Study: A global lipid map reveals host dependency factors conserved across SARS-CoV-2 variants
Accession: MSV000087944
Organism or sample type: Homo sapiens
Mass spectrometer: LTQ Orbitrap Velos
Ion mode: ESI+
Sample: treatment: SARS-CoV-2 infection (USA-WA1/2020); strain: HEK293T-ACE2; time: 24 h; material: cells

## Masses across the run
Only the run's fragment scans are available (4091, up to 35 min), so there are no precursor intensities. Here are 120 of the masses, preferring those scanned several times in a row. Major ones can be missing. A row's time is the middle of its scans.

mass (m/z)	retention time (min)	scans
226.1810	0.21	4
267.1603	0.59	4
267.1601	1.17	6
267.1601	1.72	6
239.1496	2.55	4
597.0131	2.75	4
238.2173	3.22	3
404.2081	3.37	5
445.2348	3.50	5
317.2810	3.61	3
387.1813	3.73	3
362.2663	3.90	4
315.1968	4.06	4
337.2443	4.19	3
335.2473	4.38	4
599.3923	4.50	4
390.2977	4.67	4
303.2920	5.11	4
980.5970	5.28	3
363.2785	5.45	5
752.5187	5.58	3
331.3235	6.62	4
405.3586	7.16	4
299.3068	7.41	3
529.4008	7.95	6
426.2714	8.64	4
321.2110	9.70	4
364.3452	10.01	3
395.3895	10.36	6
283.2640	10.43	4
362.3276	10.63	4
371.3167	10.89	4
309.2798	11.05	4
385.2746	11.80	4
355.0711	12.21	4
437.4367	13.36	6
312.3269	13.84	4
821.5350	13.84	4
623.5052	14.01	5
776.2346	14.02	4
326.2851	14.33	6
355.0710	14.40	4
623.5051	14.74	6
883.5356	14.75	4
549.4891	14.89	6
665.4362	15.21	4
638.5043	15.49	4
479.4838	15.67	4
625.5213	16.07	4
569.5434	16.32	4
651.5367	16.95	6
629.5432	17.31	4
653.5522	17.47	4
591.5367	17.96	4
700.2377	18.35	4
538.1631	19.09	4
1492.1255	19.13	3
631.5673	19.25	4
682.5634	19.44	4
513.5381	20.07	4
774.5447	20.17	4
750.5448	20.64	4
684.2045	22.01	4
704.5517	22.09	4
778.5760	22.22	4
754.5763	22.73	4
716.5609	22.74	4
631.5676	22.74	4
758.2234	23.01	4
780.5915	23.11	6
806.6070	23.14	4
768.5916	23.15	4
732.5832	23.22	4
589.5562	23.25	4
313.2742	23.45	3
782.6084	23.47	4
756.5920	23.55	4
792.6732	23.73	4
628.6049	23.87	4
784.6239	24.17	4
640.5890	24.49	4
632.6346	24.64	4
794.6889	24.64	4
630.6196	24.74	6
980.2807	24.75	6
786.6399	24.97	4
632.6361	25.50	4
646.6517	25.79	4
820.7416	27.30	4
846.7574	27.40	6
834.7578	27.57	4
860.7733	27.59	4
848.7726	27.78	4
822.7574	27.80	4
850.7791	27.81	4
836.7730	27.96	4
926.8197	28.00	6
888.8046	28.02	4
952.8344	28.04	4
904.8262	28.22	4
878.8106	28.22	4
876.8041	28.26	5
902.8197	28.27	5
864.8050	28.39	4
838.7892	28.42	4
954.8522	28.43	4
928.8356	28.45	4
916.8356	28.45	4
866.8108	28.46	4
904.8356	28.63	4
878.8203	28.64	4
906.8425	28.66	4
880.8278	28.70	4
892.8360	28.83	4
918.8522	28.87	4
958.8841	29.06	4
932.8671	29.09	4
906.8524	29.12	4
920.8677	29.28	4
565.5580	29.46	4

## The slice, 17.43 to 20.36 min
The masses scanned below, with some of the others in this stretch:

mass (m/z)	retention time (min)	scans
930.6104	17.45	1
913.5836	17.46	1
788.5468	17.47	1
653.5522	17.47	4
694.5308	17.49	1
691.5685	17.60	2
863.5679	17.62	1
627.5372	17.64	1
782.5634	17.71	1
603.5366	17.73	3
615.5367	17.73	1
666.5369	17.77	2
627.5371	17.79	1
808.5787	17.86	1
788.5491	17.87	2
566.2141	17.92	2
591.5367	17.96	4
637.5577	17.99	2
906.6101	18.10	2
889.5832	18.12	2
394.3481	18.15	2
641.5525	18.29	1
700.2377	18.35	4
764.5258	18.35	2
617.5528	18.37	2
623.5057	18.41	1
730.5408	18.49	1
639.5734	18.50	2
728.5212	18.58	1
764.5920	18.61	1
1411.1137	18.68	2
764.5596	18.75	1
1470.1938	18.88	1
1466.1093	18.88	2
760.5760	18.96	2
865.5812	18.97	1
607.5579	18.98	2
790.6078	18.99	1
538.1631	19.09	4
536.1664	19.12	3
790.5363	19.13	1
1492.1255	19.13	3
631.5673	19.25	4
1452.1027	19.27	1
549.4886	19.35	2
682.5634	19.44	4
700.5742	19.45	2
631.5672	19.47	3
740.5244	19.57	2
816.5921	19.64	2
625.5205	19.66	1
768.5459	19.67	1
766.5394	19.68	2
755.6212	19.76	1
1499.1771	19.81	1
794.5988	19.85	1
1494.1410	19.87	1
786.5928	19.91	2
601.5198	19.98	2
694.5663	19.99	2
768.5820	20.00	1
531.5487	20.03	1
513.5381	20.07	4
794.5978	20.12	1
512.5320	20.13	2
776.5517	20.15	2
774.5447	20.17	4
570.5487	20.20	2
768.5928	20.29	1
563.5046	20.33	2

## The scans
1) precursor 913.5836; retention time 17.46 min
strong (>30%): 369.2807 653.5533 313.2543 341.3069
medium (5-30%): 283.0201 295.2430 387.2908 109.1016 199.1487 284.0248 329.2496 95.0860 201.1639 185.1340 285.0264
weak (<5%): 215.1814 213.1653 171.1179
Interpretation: Ion C49H86O13P+, likely [M+H]+ of C49H85O13P; structure open. Estimated probability 0.98.
Peak formulas, by exact mass:
- 387.2908: C25H39O3+
- 369.2807: C25H37O2+
- 341.3069: C21H41O3+
- 329.2496: C22H33O2+
- 313.2543: C22H33O+
- 295.2430: C22H31+
- 213.1653: C16H21+
- 201.1639: C15H21+
- 199.1487: C15H19+
- 185.1340: C14H17+
- 171.1179: C13H15+
- 109.1016: C8H13+
- 95.0860: C7H11+

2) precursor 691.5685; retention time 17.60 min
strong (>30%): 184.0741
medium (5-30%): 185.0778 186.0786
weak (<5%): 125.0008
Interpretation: Ion formula probably C38H78N2O6P+. What was isolated is the M+2 isotope of that ion. Estimated probability 0.85.

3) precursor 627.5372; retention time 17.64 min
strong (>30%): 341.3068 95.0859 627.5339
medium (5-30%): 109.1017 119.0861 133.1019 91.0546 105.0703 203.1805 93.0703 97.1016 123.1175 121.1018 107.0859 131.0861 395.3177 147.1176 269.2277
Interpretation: Ion formula probably C41H71O4+.
Peak formulas, by exact mass:
- 627.5339: C41H71O4+ precursor
- 395.3177: C24H43O4+
- 341.3068: C21H41O3+
- 269.2277: C20H29+
- 203.1805: C15H23+
- 147.1176: C11H15+
- 133.1019: C10H13+
- 131.0861: C10H11+
- 123.1175: C9H15+
- 121.1018: C9H13+
- 119.0861: C9H11+
- 109.1017: C8H13+
- 107.0859: C8H11+
- 105.0703: C8H9+
- 97.1016: C7H13+
- 95.0859: C7H11+
- 93.0703: C7H9+
- 91.0546: C7H7+

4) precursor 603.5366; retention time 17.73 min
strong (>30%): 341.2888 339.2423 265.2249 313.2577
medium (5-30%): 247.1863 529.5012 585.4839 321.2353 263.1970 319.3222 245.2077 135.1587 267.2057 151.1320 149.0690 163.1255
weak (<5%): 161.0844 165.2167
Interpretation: Ion formula probably C39H71O4+. Much of the strong signal is not assigned to this ion.

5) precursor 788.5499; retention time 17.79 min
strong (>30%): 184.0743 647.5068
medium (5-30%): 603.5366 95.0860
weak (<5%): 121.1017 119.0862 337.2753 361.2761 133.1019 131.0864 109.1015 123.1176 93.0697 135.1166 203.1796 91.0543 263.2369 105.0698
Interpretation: Ion C42H79NO10P+, likely [M+H]+ of C42H78NO10P; structure open. Estimated probability 0.85. Class: Glycerophospholipids. A better scan would help confirm this.
Peak formulas, by exact mass:
- 647.5068: C39H70NO4P+•
- 603.5366: C39H71O4+
- 184.0743: C5H15NO4P+
- 121.1017: C9H13+
- 119.0862: C9H11+
- 95.0860: C7H11+

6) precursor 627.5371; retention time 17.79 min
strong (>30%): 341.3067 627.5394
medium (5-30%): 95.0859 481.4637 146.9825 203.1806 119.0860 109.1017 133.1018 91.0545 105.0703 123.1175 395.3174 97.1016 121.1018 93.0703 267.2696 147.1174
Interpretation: Ion formula probably C41H71O4+. Estimated probability 0.80. Class: Glycerolipids.
Peak formulas, by exact mass:
- 627.5394: C41H71O4+ precursor
- 481.4637: C31H61O3+
- 395.3174: C24H43O4+
- 341.3067: C21H41O3+
- 267.2696: C18H35O+
- 203.1806: C15H23+
- 147.1174: C11H15+
- 133.1018: C10H13+
- 123.1175: C9H15+
- 121.1018: C9H13+
- 119.0860: C9H11+
- 109.1017: C8H13+
- 105.0703: C8H9+
- 97.1016: C7H13+
- 95.0859: C7H11+
- 93.0703: C7H9+
- 91.0545: C7H7+

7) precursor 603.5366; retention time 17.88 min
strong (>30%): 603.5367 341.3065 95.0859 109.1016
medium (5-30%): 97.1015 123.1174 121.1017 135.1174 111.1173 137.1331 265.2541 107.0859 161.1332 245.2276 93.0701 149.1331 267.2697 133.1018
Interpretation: Ion C39H71O4+, likely [M+H-H2O]+ of C39H72O5; structure open. Estimated probability 0.89. Class: Glycerolipids.
Peak formulas, by exact mass:
- 603.5367: C39H71O4+ precursor
- 341.3065: C21H41O3+
- 267.2697: C18H35O+
- 265.2541: C18H33O+
- 245.2276: C18H29+
- 161.1332: C12H17+
- 149.1331: C11H17+
- 137.1331: C10H17+
- 135.1174: C10H15+
- 133.1018: C10H13+
- 123.1174: C9H15+
- 121.1017: C9H13+
- 111.1173: C8H15+
- 109.1016: C8H13+
- 107.0859: C8H11+
- 97.1015: C7H13+
- 95.0859: C7H11+
- 93.0701: C7H9+

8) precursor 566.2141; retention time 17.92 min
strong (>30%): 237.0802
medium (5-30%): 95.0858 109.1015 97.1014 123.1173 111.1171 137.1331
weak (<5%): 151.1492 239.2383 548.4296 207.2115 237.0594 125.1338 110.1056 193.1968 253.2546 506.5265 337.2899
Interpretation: Low-mass fragments fit 137.1331 C10H17+, 123.1173 C9H15+, 111.1171 C8H15+, 109.1015 C8H13+, 97.1014 C7H13+, 95.0858 C7H11+. Candidate ion formulas, none certain: C29H32N3O9+ 0.08. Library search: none.

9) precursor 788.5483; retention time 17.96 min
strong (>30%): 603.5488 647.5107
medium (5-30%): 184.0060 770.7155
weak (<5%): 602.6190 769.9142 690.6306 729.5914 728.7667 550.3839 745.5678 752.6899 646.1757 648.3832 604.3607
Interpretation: Ion formula probably C42H79NO10P+. A better scan would help confirm this.

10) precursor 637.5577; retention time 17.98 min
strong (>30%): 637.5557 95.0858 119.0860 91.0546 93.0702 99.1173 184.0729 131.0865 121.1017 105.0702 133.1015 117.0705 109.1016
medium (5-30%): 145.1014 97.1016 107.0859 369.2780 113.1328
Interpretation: Candidate ion formulas, none certain: C43H73O3+ 0.74. Top candidate: [M+H]+ of C43H72O3. Under C43H73O3+: fragments: 145.1014 C11H13+, 133.1015 C10H13+, 131.0865 C10H11+, 121.1017 C9H13+, 119.0860 C9H11+, 117.0705 C9H9+, 113.1328 C8H17+, 109.1016 C8H13+, 107.0859 C8H11+, 105.0702 C8H9+, 99.1173 C7H15+, 97.1016 C7H13+, 95.0858 C7H11+, 93.0702 C7H9+, 91.0546 C7H7+. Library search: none.

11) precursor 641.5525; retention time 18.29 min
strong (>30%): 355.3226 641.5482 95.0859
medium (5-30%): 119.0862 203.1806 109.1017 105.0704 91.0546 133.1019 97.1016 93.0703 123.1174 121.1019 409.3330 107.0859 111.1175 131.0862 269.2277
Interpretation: Candidate ion formulas, none certain: C42H73O4+ 0.88. Top candidate: [M+H]+ of C42H72O4. Under C42H73O4+: peaks explained: 409.3330 C25H45O4+, 355.3226 C22H43O3+, 269.2277 C20H29+, 203.1806 C15H23+, 133.1019 C10H13+, 131.0862 C10H11+, 123.1174 C9H15+, 121.1019 C9H13+, 119.0862 C9H11+, 111.1175 C8H15+, 109.1017 C8H13+, 107.0859 C8H11+, 105.0704 C8H9+, 97.1016 C7H13+, 95.0859 C7H11+, 93.0703 C7H9+, 91.0546 C7H7+. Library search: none.

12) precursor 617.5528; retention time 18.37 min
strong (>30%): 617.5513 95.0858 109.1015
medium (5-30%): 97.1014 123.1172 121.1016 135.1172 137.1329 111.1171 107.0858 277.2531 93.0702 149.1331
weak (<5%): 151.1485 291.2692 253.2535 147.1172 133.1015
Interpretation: Ion formula C40H73O4+; adduct and structure open. Estimated probability 0.94.
Peak formulas, by exact mass:
- 617.5513: C40H73O4+ precursor
- 291.2692: C20H35O+
- 277.2531: C19H33O+
- 253.2535: C17H33O+
- 151.1485: C11H19+
- 149.1331: C11H17+
- 147.1172: C11H15+
- 137.1329: C10H17+
- 135.1172: C10H15+
- 133.1015: C10H13+
- 123.1172: C9H15+
- 121.1016: C9H13+
- 111.1171: C8H15+
- 109.1015: C8H13+
- 107.0858: C8H11+
- 97.1014: C7H13+
- 95.0858: C7H11+
- 93.0702: C7H9+

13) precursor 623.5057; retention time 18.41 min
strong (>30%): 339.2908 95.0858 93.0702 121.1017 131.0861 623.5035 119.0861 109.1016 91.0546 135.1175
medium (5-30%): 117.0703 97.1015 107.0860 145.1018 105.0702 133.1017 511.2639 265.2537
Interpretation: Ion formula C41H67O4+; adduct and structure open. Estimated probability 0.96. Class: Glycerolipids.
Peak formulas, by exact mass:
- 623.5035: C41H67O4+ precursor
- 339.2908: C21H39O3+
- 265.2537: C18H33O+
- 145.1018: C11H13+
- 135.1175: C10H15+
- 133.1017: C10H13+
- 131.0861: C10H11+
- 121.1017: C9H13+
- 119.0861: C9H11+
- 117.0703: C9H9+
- 109.1016: C8H13+
- 107.0860: C8H11+
- 105.0702: C8H9+
- 97.1015: C7H13+
- 95.0858: C7H11+
- 93.0702: C7H9+
- 91.0546: C7H7+

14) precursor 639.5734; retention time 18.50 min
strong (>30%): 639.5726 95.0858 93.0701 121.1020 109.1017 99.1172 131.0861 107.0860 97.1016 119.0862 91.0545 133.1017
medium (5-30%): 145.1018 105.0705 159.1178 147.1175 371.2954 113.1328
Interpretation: Ion formula probably C43H75O3+.
Peak formulas, by exact mass:
- 639.5726: C43H75O3+ precursor
- 371.2954: C25H39O2+
- 159.1178: C12H15+
- 147.1175: C11H15+
- 145.1018: C11H13+
- 133.1017: C10H13+
- 131.0861: C10H11+
- 121.1020: C9H13+
- 119.0862: C9H11+
- 113.1328: C8H17+
- 109.1017: C8H13+
- 107.0860: C8H11+
- 105.0705: C8H9+
- 99.1172: C7H15+
- 97.1016: C7H13+
- 95.0858: C7H11+
- 93.0701: C7H9+
- 91.0545: C7H7+

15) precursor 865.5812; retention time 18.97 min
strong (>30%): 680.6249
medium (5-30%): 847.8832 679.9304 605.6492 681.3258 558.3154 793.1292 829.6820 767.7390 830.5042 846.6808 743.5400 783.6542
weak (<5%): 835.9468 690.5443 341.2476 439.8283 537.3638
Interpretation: Probably PI 36:1, C45H85O13P, as [M+H]+. This ion alone may not settle the call. Estimated probability 0.75.
Peak formulas, by exact mass:
- 537.3638: C27H53O10+

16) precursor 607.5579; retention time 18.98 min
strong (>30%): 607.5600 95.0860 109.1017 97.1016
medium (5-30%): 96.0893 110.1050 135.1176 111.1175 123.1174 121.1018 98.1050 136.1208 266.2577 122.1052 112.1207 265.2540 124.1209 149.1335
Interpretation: Ion formula probably C39H73O4+.

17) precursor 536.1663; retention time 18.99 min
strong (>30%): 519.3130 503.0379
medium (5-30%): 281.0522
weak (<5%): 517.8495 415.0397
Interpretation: Likely siloxane background ion. A better scan would help confirm this. Estimated probability 0.93.

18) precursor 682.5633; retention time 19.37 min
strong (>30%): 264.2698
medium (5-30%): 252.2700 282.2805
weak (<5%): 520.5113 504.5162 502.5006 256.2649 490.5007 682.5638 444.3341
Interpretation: Probably HexCer 34:1;O2, C40H77NO8, as [M+H-H2O]+. Estimated probability 0.81.
Peak formulas, by exact mass:
- 682.5638: C40H76NO7+ precursor
- 520.5113: C34H66NO2+
- 504.5162: C34H66NO+
- 282.2805: C18H36NO+
- 264.2698: C18H34N+
- 252.2700: C17H34N+

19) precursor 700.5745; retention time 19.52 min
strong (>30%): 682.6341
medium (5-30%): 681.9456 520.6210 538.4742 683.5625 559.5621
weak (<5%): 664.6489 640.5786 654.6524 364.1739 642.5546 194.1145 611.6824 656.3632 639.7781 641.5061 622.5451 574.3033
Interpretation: Ion formula probably C40H78NO8+. Much of the strong signal is not assigned to this ion.

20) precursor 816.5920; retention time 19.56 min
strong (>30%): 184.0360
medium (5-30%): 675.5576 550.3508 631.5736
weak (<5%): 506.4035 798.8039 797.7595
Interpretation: Ion formula probably C48H83NO7P+. A better scan would help confirm this.

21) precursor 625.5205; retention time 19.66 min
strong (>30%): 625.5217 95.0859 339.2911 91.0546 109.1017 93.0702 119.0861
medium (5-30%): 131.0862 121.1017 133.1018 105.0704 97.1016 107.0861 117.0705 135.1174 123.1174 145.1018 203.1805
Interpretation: Ion formula C41H69O4+; adduct and structure open. Estimated probability 0.98. Class: Glycerolipids.
Peak formulas, by exact mass:
- 625.5217: C41H69O4+ precursor
- 339.2911: C21H39O3+
- 203.1805: C15H23+
- 145.1018: C11H13+
- 135.1174: C10H15+
- 133.1018: C10H13+
- 131.0862: C10H11+
- 123.1174: C9H15+
- 121.1017: C9H13+
- 119.0861: C9H11+
- 117.0705: C9H9+
- 109.1017: C8H13+
- 107.0861: C8H11+
- 105.0704: C8H9+
- 97.1016: C7H13+
- 95.0859: C7H11+
- 93.0702: C7H9+
- 91.0546: C7H7+

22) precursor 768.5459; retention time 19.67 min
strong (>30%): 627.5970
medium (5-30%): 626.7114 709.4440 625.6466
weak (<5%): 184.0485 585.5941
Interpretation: Probably PE 38:5, C43H76NO8P, as [M+H]+. What was isolated is the M+2 isotope of that ion. Estimated probability 0.85.

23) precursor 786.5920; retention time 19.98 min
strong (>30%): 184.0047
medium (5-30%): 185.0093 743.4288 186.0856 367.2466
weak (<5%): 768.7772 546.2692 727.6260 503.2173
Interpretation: Ion formula probably C44H83NO8P+. What was isolated is the M+2 isotope of that ion.

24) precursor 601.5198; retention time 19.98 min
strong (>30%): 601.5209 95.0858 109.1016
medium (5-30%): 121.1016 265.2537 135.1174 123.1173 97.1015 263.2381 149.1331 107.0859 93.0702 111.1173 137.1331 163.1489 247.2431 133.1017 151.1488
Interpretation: Ion C39H69O4+, likely [M+H-H2O]+ of C39H70O5; structure open. Estimated probability 0.84.
Peak formulas, by exact mass:
- 601.5209: C39H69O4+ precursor
- 265.2537: C18H33O+
- 263.2381: C18H31O+
- 247.2431: C18H31+
- 163.1489: C12H19+
- 151.1488: C11H19+
- 149.1331: C11H17+
- 137.1331: C10H17+
- 135.1174: C10H15+
- 133.1017: C10H13+
- 123.1173: C9H15+
- 121.1016: C9H13+
- 111.1173: C8H15+
- 109.1016: C8H13+
- 107.0859: C8H11+
- 97.1015: C7H13+
- 95.0858: C7H11+
- 93.0702: C7H9+

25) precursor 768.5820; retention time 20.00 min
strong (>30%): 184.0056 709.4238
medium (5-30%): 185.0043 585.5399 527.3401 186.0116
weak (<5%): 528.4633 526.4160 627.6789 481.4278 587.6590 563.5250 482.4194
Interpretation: Ion formula probably C44H81NO7P+. What was isolated is the M+2 isotope of that ion.

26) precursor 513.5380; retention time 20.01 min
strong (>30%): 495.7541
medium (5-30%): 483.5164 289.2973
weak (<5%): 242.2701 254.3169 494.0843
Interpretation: Likely inorganic or metal-containing ion. Estimated probability 0.65.

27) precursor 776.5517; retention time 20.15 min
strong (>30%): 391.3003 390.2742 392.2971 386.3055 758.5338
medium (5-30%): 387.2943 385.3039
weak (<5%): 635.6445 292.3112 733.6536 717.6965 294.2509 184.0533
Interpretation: Ion formula probably C45H77NO7P+. What was isolated is the M+2 isotope of that ion. Estimated probability 0.55.

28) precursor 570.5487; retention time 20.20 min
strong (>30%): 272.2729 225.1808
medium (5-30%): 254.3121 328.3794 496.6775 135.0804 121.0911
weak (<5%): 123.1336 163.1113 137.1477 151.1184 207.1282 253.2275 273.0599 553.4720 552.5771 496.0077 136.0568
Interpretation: Ion formula probably C35H72NO4+. A better scan would help confirm this. Estimated probability 0.57.
Peak formulas, by exact mass:
- 135.0804: C9H11O+

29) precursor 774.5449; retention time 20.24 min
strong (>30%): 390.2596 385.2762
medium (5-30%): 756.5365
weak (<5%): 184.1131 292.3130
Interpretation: Ion formula probably C45H77NO7P+.

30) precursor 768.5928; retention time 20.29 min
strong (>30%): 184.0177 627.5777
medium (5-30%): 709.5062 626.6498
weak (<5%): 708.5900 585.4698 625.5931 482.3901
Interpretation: Ion formula probably C44H83NO7P+. A better scan would help confirm this. Much of the strong signal is not assigned to this ion.

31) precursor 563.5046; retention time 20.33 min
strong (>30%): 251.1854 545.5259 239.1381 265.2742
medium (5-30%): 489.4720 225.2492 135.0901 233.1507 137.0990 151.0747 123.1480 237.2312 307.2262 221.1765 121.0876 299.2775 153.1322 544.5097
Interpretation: Ion formula C36H67O4+; adduct and structure open. A better scan would help confirm this. Much of the strong signal is not assigned to this ion.

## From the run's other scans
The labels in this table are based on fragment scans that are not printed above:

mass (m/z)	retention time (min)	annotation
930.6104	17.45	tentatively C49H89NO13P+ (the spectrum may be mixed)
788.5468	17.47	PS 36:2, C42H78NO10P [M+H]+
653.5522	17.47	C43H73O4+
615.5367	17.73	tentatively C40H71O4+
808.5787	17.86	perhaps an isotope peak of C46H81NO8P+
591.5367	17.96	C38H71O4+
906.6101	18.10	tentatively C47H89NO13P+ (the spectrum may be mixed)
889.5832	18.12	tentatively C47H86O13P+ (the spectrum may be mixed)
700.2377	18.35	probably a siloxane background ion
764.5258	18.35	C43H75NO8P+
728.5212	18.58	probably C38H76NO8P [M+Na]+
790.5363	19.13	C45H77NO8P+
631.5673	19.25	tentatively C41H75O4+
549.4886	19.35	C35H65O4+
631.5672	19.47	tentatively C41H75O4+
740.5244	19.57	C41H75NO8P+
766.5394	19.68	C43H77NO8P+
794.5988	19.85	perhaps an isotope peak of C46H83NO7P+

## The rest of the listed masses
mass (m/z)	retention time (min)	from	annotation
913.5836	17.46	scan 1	probably C49H85O13P [M+H]+
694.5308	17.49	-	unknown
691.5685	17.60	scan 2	perhaps an isotope peak of C38H78N2O6P+
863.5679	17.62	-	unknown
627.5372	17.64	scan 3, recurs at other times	tentatively C41H71O4+ (perhaps background, or a peak's tail)
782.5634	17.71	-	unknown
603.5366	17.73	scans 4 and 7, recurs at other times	probably C39H72O5 [M+H-H2O]+ (perhaps background, or a peak's tail)
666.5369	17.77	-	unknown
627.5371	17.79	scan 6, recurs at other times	tentatively C41H71O4+ (perhaps background, or a peak's tail)
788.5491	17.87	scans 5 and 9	probably C42H78NO10P [M+H]+
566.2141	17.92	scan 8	unknown
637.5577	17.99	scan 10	unknown
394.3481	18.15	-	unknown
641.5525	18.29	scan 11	unknown
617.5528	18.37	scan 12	C40H73O4+
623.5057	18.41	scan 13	C41H67O4+
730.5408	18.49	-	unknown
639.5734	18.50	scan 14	tentatively C43H75O3+
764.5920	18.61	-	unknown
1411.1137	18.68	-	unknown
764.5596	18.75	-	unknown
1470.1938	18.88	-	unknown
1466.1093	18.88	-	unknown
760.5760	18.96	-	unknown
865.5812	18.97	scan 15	likely PI 36:1, C45H85O13P [M+H]+
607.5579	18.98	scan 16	perhaps an isotope peak of C39H73O4+
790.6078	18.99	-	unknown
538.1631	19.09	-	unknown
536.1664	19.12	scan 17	probably a siloxane background ion
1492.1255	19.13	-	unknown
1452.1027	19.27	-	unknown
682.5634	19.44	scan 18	likely HexCer 34:1;O2, C40H77NO8 [M+H-H2O]+
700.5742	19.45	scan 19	tentatively C40H78NO8+ (the spectrum may be mixed)
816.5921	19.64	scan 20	tentatively C48H83NO7P+
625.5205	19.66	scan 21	C41H69O4+
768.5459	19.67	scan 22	perhaps an isotope peak of C43H77NO8P+
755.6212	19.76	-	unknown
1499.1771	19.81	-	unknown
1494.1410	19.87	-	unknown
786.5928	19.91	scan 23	perhaps an isotope peak of C44H83NO8P+
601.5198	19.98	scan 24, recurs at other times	probably C39H70O5 [M+H-H2O]+ (perhaps background, or a peak's tail)
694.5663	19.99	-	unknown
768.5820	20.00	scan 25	perhaps an isotope peak of C44H81NO7P+
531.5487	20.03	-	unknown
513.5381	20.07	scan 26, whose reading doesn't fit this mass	unknown
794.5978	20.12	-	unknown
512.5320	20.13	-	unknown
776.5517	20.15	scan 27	perhaps an isotope peak of C45H77NO7P+
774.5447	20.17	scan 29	tentatively C45H77NO7P+
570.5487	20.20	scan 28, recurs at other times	tentatively C35H72NO4+ (perhaps background, or a peak's tail)
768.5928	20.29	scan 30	tentatively C44H83NO7P+ (the spectrum may be mixed)
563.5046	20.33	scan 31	probably C36H67O4+ (the spectrum may be mixed)